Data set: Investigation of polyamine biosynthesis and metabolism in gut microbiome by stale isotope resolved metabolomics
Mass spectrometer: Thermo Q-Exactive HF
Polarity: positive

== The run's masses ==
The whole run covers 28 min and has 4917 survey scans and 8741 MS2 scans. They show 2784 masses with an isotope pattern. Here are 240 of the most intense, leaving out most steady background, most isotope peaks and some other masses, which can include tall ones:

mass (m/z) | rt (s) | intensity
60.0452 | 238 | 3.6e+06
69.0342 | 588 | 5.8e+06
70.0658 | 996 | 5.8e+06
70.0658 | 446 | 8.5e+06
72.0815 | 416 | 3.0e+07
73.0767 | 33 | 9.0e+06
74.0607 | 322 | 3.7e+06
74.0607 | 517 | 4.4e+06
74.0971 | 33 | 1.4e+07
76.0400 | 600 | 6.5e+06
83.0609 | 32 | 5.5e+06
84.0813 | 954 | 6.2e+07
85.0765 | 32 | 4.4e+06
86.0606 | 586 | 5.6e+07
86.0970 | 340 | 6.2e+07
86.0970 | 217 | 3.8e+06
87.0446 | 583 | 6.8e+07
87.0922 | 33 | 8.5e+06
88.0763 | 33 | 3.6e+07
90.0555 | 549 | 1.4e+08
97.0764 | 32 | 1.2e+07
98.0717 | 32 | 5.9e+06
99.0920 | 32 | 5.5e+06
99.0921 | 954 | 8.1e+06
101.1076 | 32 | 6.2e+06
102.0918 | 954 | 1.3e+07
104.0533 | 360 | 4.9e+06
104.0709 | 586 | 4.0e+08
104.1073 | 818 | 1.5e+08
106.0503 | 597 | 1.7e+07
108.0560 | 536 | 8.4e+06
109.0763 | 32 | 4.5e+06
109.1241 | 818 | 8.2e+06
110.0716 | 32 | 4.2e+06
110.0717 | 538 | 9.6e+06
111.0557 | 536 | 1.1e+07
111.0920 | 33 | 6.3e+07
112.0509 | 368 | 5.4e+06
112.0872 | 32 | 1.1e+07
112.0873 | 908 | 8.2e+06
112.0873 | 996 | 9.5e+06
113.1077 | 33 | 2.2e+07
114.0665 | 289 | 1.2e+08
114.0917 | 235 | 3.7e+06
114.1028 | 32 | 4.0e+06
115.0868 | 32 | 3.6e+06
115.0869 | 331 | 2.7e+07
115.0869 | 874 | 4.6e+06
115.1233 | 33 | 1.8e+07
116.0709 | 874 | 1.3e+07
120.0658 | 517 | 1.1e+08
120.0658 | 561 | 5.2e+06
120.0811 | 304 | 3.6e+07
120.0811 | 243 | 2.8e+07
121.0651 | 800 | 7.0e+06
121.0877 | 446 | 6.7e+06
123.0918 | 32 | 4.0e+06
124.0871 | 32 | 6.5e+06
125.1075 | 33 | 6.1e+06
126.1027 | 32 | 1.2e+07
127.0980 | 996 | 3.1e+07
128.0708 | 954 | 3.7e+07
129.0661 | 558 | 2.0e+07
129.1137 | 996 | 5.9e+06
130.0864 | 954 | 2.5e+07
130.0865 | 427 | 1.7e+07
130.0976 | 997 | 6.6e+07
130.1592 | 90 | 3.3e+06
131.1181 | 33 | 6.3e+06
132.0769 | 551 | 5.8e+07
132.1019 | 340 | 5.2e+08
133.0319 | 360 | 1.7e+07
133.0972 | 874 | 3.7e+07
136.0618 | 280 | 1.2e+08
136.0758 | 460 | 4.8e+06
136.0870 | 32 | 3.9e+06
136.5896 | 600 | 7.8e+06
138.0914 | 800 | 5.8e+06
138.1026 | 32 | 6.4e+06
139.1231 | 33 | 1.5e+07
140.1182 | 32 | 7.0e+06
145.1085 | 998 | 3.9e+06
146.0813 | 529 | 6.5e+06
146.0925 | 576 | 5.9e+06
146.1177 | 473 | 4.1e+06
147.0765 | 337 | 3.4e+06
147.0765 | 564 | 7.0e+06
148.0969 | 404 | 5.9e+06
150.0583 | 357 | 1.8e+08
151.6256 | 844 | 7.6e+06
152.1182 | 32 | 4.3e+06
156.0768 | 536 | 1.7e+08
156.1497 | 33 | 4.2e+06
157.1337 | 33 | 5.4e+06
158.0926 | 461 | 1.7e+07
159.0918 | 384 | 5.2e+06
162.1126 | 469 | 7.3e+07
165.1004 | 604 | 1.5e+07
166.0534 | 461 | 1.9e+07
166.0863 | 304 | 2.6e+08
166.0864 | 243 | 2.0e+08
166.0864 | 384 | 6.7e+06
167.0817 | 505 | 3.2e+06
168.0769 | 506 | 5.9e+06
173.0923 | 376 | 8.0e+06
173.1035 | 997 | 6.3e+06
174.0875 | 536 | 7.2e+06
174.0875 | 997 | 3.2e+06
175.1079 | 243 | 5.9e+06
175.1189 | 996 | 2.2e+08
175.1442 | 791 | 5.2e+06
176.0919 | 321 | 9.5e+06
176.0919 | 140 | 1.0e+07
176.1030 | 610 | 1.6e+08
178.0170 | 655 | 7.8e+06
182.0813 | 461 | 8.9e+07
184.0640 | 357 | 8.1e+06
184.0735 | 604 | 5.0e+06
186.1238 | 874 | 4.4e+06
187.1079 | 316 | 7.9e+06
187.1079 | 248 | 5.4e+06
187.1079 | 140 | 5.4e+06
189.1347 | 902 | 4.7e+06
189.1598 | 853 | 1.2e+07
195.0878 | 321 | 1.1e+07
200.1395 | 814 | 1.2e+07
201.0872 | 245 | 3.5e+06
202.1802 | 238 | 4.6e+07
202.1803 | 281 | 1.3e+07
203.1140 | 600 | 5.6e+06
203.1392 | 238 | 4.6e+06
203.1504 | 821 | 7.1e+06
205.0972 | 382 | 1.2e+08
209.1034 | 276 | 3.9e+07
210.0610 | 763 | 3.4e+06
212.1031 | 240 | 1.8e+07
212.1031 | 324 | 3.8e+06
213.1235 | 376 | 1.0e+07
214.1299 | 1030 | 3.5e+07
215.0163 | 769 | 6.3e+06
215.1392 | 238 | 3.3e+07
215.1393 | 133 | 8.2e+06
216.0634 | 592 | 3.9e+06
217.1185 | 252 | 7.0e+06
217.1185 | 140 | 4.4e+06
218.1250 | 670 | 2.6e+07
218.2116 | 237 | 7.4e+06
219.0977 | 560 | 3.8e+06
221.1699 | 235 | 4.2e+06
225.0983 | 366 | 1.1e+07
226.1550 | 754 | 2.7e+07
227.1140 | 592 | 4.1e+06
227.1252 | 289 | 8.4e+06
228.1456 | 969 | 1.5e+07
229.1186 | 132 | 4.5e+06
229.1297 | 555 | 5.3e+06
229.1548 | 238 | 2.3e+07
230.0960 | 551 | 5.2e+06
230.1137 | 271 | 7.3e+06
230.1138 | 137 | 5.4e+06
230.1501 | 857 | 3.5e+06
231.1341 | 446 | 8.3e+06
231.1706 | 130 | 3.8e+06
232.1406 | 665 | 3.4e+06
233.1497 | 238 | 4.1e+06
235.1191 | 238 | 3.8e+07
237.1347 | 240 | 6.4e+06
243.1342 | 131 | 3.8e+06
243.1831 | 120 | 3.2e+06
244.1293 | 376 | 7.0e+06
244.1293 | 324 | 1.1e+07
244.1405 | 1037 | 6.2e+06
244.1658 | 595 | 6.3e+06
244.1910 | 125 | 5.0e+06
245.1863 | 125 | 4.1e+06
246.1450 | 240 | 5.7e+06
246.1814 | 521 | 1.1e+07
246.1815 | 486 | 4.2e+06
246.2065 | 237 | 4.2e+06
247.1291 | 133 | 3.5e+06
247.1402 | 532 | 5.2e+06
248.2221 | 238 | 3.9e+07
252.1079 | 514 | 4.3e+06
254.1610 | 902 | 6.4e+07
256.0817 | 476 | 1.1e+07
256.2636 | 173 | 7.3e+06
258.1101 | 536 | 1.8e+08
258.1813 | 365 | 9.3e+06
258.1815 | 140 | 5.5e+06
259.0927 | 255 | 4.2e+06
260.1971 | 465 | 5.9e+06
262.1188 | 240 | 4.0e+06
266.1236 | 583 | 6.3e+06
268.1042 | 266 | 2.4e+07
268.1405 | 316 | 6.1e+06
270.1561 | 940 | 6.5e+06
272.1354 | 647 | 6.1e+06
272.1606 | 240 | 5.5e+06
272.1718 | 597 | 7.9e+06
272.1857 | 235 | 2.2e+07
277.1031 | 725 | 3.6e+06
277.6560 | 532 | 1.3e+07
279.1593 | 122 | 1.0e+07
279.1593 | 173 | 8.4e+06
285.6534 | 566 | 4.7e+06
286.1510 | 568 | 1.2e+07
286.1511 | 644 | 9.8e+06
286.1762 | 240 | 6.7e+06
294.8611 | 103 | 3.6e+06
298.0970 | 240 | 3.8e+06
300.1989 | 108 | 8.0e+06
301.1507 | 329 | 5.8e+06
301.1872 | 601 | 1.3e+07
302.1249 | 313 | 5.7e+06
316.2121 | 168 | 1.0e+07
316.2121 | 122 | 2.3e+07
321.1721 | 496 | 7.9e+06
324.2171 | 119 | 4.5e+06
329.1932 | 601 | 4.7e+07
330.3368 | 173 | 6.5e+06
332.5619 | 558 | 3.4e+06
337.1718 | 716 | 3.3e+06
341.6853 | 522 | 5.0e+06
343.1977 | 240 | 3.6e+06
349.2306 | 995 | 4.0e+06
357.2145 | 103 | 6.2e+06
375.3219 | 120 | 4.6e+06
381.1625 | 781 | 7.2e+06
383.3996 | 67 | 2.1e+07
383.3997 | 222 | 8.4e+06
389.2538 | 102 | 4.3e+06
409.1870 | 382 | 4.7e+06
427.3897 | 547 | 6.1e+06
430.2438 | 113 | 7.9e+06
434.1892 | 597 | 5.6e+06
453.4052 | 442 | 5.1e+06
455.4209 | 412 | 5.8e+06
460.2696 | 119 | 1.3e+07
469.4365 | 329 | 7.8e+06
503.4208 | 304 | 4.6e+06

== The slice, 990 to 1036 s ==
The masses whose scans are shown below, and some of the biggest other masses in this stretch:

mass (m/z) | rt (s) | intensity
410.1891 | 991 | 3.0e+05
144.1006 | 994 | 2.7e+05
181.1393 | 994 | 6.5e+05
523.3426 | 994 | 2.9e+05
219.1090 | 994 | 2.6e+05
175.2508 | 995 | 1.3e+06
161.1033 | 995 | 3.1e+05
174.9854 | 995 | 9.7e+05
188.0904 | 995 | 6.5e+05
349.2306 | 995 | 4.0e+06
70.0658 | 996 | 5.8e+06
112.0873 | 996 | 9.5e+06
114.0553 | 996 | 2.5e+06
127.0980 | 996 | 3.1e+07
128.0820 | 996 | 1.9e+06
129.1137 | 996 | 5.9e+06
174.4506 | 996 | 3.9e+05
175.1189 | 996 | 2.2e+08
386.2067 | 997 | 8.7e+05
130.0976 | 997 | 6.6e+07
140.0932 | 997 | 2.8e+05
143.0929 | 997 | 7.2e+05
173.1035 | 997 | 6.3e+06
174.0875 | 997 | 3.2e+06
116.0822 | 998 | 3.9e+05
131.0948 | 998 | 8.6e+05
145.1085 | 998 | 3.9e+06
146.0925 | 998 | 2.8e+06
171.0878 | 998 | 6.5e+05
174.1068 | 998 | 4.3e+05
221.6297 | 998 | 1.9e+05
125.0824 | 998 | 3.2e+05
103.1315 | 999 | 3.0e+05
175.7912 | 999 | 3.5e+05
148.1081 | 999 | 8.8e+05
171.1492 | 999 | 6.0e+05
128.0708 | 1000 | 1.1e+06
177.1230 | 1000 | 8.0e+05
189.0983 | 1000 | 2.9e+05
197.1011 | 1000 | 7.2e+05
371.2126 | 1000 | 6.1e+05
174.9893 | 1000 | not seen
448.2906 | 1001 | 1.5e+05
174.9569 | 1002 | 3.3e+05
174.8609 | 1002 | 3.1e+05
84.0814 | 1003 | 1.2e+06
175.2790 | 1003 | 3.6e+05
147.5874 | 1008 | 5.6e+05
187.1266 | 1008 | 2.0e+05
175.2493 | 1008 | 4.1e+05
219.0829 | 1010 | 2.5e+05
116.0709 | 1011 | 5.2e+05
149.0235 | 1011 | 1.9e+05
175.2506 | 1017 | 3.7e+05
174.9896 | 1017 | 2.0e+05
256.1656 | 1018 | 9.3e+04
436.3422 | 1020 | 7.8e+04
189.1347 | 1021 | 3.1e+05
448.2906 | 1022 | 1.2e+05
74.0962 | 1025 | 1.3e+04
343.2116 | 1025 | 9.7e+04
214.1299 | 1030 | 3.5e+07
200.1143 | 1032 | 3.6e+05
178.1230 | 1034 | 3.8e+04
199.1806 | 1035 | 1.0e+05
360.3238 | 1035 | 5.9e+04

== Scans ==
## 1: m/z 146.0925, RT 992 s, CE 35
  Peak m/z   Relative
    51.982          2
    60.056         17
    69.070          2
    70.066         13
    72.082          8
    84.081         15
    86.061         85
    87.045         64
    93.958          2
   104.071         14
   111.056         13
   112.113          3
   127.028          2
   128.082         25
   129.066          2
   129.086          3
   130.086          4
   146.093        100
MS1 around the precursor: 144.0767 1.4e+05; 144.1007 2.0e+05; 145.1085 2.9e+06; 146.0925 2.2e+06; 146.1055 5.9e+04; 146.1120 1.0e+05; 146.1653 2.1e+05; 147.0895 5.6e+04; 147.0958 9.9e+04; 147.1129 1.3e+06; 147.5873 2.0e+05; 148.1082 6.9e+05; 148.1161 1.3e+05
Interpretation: Likely formula C5H11N3O2 ([M+H]+, ion C5H12N3O2+). (p = 0.99). Likely class: Carboxylic acids and derivatives.
Structure candidates for C5H11N3O2 [M+H]+, most likely first: 0.46 4-guanidinobutanoic acid, NC(N)=NCCCC(=O)O | 0.17 4-(hydrazinylmethylideneamino)butanoic acid, NN=CNCCCC(=O)O | 0.37 none of these
Peak formulas, by exact mass: m/z 146.093 C5H12N3O2+ precursor | m/z 128.082 C5H10N3O+ | m/z 111.056 C5H7N2O+ | m/z 104.071 C4H10NO2+ | m/z 87.045 C4H7O2+ | m/z 86.061 C4H8NO+ | m/z 72.082 C4H10N+ | m/z 70.066 C4H8N+

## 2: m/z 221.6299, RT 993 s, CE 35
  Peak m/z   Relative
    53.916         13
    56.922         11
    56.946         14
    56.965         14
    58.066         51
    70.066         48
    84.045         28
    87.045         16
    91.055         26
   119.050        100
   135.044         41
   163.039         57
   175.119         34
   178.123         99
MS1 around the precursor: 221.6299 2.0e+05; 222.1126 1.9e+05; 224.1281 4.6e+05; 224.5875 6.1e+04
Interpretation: Formula: undetermined. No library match.

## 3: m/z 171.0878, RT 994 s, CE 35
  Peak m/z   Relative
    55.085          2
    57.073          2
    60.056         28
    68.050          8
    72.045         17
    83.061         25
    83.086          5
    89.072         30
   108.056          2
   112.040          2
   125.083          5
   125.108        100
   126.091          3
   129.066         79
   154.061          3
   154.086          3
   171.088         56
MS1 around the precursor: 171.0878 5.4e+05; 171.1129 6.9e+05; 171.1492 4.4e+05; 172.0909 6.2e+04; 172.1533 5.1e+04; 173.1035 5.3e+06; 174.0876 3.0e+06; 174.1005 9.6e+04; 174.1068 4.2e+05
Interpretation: Best ion formula, uncertain: C6H11N4O2+. (p = 0.83) The spectrum may be mixed.
Peak formulas, by exact mass: m/z 171.088 C6H11N4O2+ precursor | m/z 129.066 C5H9N2O2+ | m/z 125.083 C5H9N4+ | m/z 89.072 C3H9N2O+ | m/z 83.061 C4H7N2+ | m/z 72.045 C3H6NO+ | m/z 68.050 C4H6N+

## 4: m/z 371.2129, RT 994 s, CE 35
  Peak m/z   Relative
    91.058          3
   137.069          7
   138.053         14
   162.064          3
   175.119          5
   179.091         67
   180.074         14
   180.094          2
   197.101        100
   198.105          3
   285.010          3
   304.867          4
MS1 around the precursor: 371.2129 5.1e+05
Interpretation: The ion is C12H28N8NaO4+. (p = 0.98). Likely class: Carboxylic acids and derivatives.
Peak formulas, by exact mass: m/z 197.101 C6H14N4NaO2+ | m/z 180.074 C6H11N3NaO2+ | m/z 179.091 C6H12N4NaO+ | m/z 175.119 C6H15N4O2+ | m/z 137.069 C5H10N2NaO+

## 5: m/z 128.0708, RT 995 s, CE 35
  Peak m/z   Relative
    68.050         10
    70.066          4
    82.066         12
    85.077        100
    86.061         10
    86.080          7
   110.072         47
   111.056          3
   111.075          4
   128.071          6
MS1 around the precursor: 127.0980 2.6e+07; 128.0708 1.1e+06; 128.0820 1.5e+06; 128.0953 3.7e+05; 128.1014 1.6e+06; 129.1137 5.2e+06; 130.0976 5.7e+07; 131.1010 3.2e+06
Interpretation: Likely formula C6H9NO2 ([M+H]+, ion C6H10NO2+). Much of the strong signal is not assigned to this ion. The spectrum may be mixed.

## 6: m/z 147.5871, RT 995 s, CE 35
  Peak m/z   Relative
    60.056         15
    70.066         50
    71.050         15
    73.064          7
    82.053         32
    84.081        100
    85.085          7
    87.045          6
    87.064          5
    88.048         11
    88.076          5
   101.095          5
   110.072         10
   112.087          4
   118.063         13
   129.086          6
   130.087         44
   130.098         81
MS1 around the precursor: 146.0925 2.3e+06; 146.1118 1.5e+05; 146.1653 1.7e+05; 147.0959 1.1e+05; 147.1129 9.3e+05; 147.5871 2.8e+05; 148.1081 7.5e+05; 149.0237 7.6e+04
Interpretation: Formula: undetermined. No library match. The spectrum may be mixed.

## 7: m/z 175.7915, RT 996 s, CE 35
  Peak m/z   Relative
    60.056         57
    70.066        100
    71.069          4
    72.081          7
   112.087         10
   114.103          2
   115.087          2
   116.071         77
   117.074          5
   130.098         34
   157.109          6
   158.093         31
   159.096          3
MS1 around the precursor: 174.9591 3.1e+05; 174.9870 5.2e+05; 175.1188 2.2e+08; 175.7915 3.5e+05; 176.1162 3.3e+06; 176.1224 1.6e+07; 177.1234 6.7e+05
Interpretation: Formula: undetermined. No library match. The spectrum may be mixed.

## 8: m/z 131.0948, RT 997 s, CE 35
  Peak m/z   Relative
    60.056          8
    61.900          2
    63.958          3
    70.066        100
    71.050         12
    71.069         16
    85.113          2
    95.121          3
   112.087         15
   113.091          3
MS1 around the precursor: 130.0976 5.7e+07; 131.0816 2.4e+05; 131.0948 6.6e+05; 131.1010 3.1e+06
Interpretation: By mass alone: 70.066 C4H8N+. Formula: undetermined. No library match. The spectrum may be mixed.

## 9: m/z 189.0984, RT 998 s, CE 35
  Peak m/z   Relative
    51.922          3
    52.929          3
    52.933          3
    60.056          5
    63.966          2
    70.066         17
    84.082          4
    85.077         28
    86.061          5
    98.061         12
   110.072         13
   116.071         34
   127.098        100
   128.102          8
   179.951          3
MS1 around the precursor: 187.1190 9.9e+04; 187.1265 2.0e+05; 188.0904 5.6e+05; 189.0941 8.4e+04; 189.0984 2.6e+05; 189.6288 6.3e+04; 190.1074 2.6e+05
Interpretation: Likely formula C6H12N4O3 ([M+H]+, ion C6H13N4O3+). (p = 0.71). Likely class: Carboxylic acids and derivatives.
Structure candidates for C6H12N4O3 [M+H]+, most likely first: 0.12 3-hydroxy-enduracididine, N=C1NCC(C(O)C(N)C(=O)O)N1 | 0.88 none of these
Peak formulas, by exact mass: m/z 127.098 C5H11N4+ | m/z 116.071 C5H10NO2+ | m/z 110.072 C5H8N3+ | m/z 98.061 C5H8NO+ | m/z 86.061 C4H8NO+ | m/z 85.077 C4H9N2+ | m/z 70.066 C4H8N+

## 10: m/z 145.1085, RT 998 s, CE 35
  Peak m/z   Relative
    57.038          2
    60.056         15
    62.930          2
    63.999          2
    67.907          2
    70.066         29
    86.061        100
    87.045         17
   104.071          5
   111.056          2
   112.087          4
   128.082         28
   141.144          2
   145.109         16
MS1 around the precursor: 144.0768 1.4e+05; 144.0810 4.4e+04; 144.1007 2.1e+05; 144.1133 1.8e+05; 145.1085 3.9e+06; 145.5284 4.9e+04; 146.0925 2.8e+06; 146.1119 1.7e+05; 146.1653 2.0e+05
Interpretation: Likely formula C5H12N4O ([M+H]+, ion C5H13N4O+). (p = 0.95).
Structure candidates for C5H12N4O [M+H]+, most likely first: 0.39 4-guanidinobutanamide, NC(=O)CCCN=C(N)N | 0.61 none of these
Peak formulas, by exact mass: m/z 145.109 C5H13N4O+ precursor | m/z 128.082 C5H10N3O+ | m/z 86.061 C4H8NO+ | m/z 70.066 C4H8N+

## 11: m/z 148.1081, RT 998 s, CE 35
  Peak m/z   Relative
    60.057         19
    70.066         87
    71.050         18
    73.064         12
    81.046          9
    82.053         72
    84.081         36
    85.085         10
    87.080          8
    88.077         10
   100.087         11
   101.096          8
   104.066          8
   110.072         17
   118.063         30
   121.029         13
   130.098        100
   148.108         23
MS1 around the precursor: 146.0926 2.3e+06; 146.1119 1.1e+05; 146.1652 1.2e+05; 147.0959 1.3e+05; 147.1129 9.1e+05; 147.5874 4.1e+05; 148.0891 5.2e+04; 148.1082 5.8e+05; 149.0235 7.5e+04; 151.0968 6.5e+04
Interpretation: Likely formula C5H13N3O2 ([M+H]+, ion C5H14N3O2+). (p = 0.79).
Structure candidates for C5H13N3O2 [M+H]+, most likely first: 0.39 2-(4,4-dihydroxybutyl)guanidine, NC(N)=NCCCC(O)O | 0.61 none of these
Peak formulas, by exact mass: m/z 148.108 C5H14N3O2+ precursor | m/z 130.098 C5H12N3O+ | m/z 100.087 C4H10N3+ | m/z 88.077 C4H10NO+ | m/z 81.046 C4H5N2+ | m/z 73.064 C4H9O+ | m/z 71.050 C4H7O+ | m/z 70.066 C4H8N+

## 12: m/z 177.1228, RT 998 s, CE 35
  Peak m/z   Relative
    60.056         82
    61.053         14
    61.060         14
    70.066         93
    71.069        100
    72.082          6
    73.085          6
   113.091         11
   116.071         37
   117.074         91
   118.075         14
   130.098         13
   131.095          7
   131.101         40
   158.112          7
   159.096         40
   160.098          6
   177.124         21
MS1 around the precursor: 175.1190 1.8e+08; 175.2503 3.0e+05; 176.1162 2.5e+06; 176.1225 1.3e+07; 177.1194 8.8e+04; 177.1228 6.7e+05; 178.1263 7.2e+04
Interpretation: By mass alone: 130.098 C5H12N3O+, 116.071 C5H10NO2+, 72.082 C4H10N+, 70.066 C4H8N+. Formula: undetermined. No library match.

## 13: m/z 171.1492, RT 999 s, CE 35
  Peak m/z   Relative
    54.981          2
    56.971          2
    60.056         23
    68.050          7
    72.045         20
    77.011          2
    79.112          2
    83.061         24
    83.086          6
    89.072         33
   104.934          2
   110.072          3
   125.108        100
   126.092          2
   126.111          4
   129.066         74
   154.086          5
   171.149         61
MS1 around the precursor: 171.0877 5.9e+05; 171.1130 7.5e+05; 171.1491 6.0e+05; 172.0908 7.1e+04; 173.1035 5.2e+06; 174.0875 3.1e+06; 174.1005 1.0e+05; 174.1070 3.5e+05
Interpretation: Tentatively 3-Cyclohexyl-1,1-dimethylurea, CN(C)C(=O)NC1CCCCC1 (C9H18N2O, [M+H]+). (p = 0.65) The spectrum may be mixed.
Structure candidates for C9H18N2O [M+H]+, most likely first: 0.65 3-Cyclohexyl-1,1-dimethylurea, CN(C)C(=O)NC1CCCCC1 | 0.35 none of these
Peak formulas, by exact mass: m/z 171.149 C9H19N2O+ precursor | m/z 125.108 C7H13N2+ | m/z 89.072 C3H9N2O+ | m/z 83.086 C6H11+ | m/z 83.061 C4H7N2+ | m/z 72.045 C3H6NO+ | m/z 68.050 C4H6N+

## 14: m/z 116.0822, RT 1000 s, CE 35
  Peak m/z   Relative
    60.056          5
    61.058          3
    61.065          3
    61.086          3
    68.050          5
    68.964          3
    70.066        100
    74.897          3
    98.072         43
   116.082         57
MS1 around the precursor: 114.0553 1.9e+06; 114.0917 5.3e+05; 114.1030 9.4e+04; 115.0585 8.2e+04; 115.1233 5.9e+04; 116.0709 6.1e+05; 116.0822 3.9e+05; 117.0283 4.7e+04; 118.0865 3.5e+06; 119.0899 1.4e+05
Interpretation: Likely formula C4H9N3O ([M+H]+, ion C4H10N3O+). The spectrum may be mixed.

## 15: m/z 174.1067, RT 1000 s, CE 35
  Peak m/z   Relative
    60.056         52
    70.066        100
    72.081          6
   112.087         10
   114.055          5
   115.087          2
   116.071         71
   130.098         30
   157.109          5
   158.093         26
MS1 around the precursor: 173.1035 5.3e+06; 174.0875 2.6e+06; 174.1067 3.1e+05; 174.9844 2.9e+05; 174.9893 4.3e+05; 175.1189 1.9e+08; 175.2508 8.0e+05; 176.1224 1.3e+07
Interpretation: Likely formula C6H12N4O2 ([M+H]+, ion C6H13N4O2+). The selected precursor is its M+1 isotope peak. (p = 0.73) The spectrum may be mixed.

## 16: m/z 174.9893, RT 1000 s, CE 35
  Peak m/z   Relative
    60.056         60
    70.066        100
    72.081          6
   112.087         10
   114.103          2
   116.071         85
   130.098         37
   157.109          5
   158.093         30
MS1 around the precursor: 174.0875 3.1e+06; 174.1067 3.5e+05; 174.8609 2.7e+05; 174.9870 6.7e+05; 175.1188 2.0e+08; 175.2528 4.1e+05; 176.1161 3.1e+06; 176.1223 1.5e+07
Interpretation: Formula: undetermined. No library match. The spectrum may be mixed.

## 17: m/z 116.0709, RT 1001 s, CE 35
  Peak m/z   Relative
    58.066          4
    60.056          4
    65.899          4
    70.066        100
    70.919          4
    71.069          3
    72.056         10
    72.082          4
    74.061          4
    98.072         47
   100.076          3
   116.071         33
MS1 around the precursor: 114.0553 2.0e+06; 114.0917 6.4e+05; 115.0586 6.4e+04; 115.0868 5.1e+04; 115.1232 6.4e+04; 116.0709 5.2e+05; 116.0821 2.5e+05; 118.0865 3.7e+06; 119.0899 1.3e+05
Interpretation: [M+H]+ of C5H9NO2; probably Proline, O=C(O)C1CCCN1 or a near isomer. (p = 0.80). Likely class: Carboxylic acids and derivatives.
Structure candidates for C5H9NO2 [M+H]+, most likely first: 0.46 Proline, O=C(O)C1CCCN1 | 0.54 none of these
Peak formulas, by exact mass: m/z 116.071 C5H10NO2+ precursor | m/z 72.082 C4H10N+ | m/z 70.066 C4H8N+

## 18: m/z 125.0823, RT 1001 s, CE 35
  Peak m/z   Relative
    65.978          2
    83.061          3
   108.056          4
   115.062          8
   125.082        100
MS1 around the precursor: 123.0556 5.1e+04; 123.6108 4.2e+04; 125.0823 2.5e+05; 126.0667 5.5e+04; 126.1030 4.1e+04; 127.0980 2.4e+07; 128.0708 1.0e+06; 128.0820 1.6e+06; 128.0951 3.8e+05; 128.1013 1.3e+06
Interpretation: Likely formula C5H8N4 ([M+H]+, ion C5H9N4+).

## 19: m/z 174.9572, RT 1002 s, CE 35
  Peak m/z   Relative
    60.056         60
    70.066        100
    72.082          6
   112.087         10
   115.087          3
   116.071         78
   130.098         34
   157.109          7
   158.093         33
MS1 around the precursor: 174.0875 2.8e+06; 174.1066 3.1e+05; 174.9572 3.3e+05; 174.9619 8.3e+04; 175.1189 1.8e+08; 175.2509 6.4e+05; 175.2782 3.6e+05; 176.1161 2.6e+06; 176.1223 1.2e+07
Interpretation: Formula: undetermined. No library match. The spectrum may be mixed.

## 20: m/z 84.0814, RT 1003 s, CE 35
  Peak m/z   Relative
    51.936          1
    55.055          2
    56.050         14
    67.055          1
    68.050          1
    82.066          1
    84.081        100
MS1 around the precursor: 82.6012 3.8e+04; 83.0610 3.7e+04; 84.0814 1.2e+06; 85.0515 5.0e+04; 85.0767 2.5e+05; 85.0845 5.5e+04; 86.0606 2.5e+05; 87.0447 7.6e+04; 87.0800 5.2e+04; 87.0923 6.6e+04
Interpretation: Neutral losses: C2H4 to 56.050. By mass alone: 82.066 C5H8N+, 68.050 C4H6N+. Formula: undetermined. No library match.

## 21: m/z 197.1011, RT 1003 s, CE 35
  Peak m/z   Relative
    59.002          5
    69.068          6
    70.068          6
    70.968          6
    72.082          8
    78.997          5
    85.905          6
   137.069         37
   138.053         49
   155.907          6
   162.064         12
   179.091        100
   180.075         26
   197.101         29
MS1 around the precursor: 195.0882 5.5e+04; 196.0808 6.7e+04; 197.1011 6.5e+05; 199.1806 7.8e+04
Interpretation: Appears at about the same time as scan 4, whose fragments include this mass, so it may be a piece formed before the scan. Without that clue: Arginine, C6H14N4O2, [M+Na]+, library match (level 2). SMILES N=C(N)NCCCC(N)C(=O)O. Class: Carboxylic acids and derivatives.
Peak formulas, by exact mass: m/z 197.101 C6H14N4NaO2+ precursor | m/z 180.075 C6H11N3NaO2+ | m/z 179.091 C6H12N4NaO+ | m/z 138.053 C5H9NNaO2+ | m/z 137.069 C5H10N2NaO+

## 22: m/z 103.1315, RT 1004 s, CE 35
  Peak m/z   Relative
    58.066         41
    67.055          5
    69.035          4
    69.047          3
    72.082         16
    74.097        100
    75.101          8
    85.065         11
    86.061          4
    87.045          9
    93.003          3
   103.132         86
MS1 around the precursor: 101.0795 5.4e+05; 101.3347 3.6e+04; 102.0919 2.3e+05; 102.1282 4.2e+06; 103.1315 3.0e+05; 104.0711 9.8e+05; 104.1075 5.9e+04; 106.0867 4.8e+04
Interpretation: Tentatively Triethylamine, CCN(CC)CC (C6H15N, [M+H]+). The selected precursor is its M+1 isotope peak. (p = 0.57)

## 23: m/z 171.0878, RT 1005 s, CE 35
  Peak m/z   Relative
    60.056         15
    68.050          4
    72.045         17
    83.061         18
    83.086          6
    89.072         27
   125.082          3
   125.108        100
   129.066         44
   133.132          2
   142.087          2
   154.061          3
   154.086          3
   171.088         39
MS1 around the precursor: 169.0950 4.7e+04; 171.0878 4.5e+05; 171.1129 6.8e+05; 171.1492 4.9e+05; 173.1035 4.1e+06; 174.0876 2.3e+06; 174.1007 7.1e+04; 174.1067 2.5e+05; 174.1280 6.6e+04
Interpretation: Best ion formula, uncertain: C6H11N4O2+. (p = 0.83) The spectrum may be mixed.
Peak formulas, by exact mass: m/z 171.088 C6H11N4O2+ precursor | m/z 129.066 C5H9N2O2+ | m/z 89.072 C3H9N2O+ | m/z 83.061 C4H7N2+ | m/z 72.045 C3H6NO+ | m/z 68.050 C4H6N+

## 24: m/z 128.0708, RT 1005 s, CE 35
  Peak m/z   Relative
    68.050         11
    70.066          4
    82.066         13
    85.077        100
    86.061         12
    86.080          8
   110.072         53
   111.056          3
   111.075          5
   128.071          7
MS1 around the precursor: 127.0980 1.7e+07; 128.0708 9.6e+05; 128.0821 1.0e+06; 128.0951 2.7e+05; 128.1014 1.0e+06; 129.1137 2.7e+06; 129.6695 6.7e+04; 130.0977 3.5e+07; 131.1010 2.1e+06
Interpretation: Likely formula C6H9NO2 ([M+H]+, ion C6H10NO2+). Much of the strong signal is not assigned to this ion. The spectrum may be mixed.

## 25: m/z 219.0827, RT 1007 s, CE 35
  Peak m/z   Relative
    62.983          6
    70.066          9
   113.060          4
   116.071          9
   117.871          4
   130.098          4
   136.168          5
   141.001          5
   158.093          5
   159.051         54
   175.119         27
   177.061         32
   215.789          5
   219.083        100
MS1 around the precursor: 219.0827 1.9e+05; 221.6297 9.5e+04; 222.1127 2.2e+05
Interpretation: Formula: undetermined. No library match.

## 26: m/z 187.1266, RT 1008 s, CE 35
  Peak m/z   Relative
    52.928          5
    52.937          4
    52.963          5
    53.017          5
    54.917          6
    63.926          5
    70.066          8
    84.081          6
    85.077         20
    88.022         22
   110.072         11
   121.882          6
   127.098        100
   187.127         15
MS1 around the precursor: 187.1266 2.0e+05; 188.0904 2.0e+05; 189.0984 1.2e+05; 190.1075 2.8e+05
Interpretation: By mass alone: 85.077 C4H9N2+, 84.081 C5H10N+, 70.066 C4H8N+. Formula: undetermined. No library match.

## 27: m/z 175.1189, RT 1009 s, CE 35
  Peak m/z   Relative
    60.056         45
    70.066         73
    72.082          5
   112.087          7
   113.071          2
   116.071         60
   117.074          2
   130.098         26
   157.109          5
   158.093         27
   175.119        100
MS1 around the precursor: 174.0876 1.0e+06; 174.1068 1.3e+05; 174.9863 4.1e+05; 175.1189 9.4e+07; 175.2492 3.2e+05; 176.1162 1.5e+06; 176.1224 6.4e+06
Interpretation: Comes out with scan 21, and the two masses fit one molecule, C6H14N4O2, as [M+Na]+ there and [M+H]+ here. Neutral formula C6H14N4O2 ([M+H]+); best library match Arginine, SMILES C(CCC(N)C(=O)O)NC(=N)N. Regioisomers cannot be ruled out by MS2. Class: Organic acids and derivatives > Carboxylic acids and derivatives.
Peak formulas, by exact mass: m/z 175.119 C6H15N4O2+ precursor | m/z 158.093 C6H12N3O2+ | m/z 157.109 C6H13N4O+ | m/z 130.098 C5H12N3O+ | m/z 116.071 C5H10NO2+ (*CCCC(N)C(=O)O) | m/z 113.071 C5H9N2O+ | m/z 112.087 C5H10N3+ | m/z 72.082 C4H10N+ | m/z 70.066 C4H8N+

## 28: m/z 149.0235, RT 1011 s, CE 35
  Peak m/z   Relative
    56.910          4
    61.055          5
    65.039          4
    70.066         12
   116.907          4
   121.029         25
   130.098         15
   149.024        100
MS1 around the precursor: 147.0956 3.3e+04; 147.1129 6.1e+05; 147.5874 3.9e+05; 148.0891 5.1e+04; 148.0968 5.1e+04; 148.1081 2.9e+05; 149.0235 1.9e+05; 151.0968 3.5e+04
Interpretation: Neutral losses: CO to 121.029. By mass alone: 70.066 C4H8N+, 65.039 C5H5+. Formula: undetermined. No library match.

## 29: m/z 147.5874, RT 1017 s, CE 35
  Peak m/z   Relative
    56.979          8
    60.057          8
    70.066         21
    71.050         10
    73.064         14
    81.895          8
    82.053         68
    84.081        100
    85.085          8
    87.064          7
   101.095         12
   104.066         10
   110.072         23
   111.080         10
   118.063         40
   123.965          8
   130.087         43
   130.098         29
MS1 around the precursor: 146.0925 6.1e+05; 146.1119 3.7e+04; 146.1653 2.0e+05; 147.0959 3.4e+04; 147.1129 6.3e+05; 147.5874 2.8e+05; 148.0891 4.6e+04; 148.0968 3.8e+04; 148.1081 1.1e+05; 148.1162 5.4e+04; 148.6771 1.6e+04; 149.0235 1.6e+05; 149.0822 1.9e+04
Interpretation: Formula: undetermined. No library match. The spectrum may be mixed.

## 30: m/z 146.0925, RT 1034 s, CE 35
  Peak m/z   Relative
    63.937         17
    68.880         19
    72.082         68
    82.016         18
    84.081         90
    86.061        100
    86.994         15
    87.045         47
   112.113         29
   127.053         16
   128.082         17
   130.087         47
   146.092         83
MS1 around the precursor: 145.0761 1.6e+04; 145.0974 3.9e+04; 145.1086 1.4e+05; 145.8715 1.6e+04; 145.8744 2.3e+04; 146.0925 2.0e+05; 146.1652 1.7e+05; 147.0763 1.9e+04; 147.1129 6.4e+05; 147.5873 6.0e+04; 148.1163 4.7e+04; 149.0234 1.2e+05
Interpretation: Likely formula C5H11N3O2 ([M+H]+, ion C5H12N3O2+). (p = 0.87) The spectrum may be mixed.
Structure candidates for C5H11N3O2 [M+H]+, most likely first: 0.16 4-guanidinobutanoic acid, NC(N)=NCCCC(=O)O | 0.84 none of these
Peak formulas, by exact mass: m/z 146.092 C5H12N3O2+ precursor | m/z 128.082 C5H10N3O+ | m/z 87.045 C4H7O2+ | m/z 86.061 C4H8NO+ | m/z 82.016 C3H2N2O+• | m/z 72.082 C4H10N+

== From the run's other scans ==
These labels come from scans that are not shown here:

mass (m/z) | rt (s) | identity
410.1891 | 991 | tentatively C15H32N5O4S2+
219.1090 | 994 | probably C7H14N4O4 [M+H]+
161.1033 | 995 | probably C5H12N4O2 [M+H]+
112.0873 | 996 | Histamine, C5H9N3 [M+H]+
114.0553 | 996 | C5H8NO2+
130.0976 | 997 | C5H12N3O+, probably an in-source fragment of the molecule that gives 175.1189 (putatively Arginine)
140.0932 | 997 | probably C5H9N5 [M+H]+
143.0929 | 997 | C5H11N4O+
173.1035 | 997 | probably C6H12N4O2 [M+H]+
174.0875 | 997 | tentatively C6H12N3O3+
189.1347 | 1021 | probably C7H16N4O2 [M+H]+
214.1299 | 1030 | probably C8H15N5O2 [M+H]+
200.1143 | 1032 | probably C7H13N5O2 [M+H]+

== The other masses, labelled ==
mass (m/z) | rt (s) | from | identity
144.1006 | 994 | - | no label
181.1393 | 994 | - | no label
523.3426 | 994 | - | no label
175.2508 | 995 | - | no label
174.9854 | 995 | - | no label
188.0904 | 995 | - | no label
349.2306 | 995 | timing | probably [2M+H]+ of the molecule that gives 175.1189 (putatively Arginine)
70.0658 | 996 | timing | probably an in-source fragment of the molecule that gives 175.1189 (putatively Arginine)
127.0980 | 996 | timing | probably [M+H-H2O]+ of the molecule that gives 145.1085 (C5H12N4O)
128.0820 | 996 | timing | probably [M+H-NH3]+ of the molecule that gives 145.1085 (C5H12N4O)
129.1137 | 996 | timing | probably [M+NH4]+ of the molecule that gives 112.0873 (Histamine)
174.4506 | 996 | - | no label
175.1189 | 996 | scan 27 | putatively Arginine, C6H14N4O2 [M+H]+
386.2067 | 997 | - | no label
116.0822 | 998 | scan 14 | probably C4H9N3O [M+H]+ (the spectrum may be mixed)
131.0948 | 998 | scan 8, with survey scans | probably an isotope peak of 130.0976
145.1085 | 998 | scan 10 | probably C5H12N4O [M+H]+
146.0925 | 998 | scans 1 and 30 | probably C5H11N3O2 [M+H]+
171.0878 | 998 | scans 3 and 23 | tentatively C6H11N4O2+ (the spectrum may be mixed)
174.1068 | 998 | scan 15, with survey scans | probably an isotope peak of 173.1035
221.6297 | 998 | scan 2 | no label
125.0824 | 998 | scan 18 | probably C5H8N4 [M+H]+
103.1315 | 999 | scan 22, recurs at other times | perhaps an isotope peak of C6H16N+ (perhaps background, or a peak's tail)
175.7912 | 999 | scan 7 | no label
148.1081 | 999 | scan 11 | probably C5H13N3O2 [M+H]+
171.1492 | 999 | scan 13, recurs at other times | tentatively 3-Cyclohexyl-1,1-dimethylurea, C9H18N2O [M+H]+ (the spectrum may be mixed) (perhaps background, or a peak's tail)
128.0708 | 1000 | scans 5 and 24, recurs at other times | probably C6H9NO2 [M+H]+ (the spectrum may be mixed) (perhaps background, or a peak's tail)
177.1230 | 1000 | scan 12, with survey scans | probably an isotope peak of 175.1189
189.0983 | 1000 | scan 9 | probably C6H12N4O3 [M+H]+
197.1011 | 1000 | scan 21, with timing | probably [M+Na]+ of the molecule that gives 175.1189 (putatively Arginine)
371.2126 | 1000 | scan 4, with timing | probably [2M+Na]+ of the molecule that gives 175.1189 (putatively Arginine)
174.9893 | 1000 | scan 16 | no label
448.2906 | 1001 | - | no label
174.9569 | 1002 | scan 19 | no label
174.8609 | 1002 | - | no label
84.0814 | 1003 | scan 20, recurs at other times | no label (perhaps background, or a peak's tail)
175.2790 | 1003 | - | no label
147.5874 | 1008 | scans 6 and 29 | no label
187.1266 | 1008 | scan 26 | no label
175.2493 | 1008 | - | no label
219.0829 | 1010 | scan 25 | no label
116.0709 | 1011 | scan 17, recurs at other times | likely Proline or an isomer, C5H9NO2 [M+H]+ (perhaps background, or a peak's tail)
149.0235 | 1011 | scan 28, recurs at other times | no label (perhaps background, or a peak's tail)
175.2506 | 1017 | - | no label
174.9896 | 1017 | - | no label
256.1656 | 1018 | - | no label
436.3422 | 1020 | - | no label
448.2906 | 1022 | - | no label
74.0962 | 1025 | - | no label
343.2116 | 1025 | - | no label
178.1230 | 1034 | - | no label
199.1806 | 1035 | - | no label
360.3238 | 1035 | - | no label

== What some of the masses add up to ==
- At 996 s, 6 masses probably come from one molecule, putatively Arginine (C6H14N4O2): 175.1189 [M+H]+, 197.1011 [M+Na]+, 349.2306 [2M+H]+, 371.2126 [2M+Na]+, 70.0658 fragment and 130.0976 fragment.
- At 996 s, 2 masses probably come from one molecule, Histamine (C5H9N3): 112.0873 [M+H]+ and 129.1137 [M+NH4]+.
- At 998 s, 3 masses probably come from one molecule, C5H12N4O: 145.1085 [M+H]+, 127.0980 [M+H-H2O]+ and 128.0820 [M+H-NH3]+.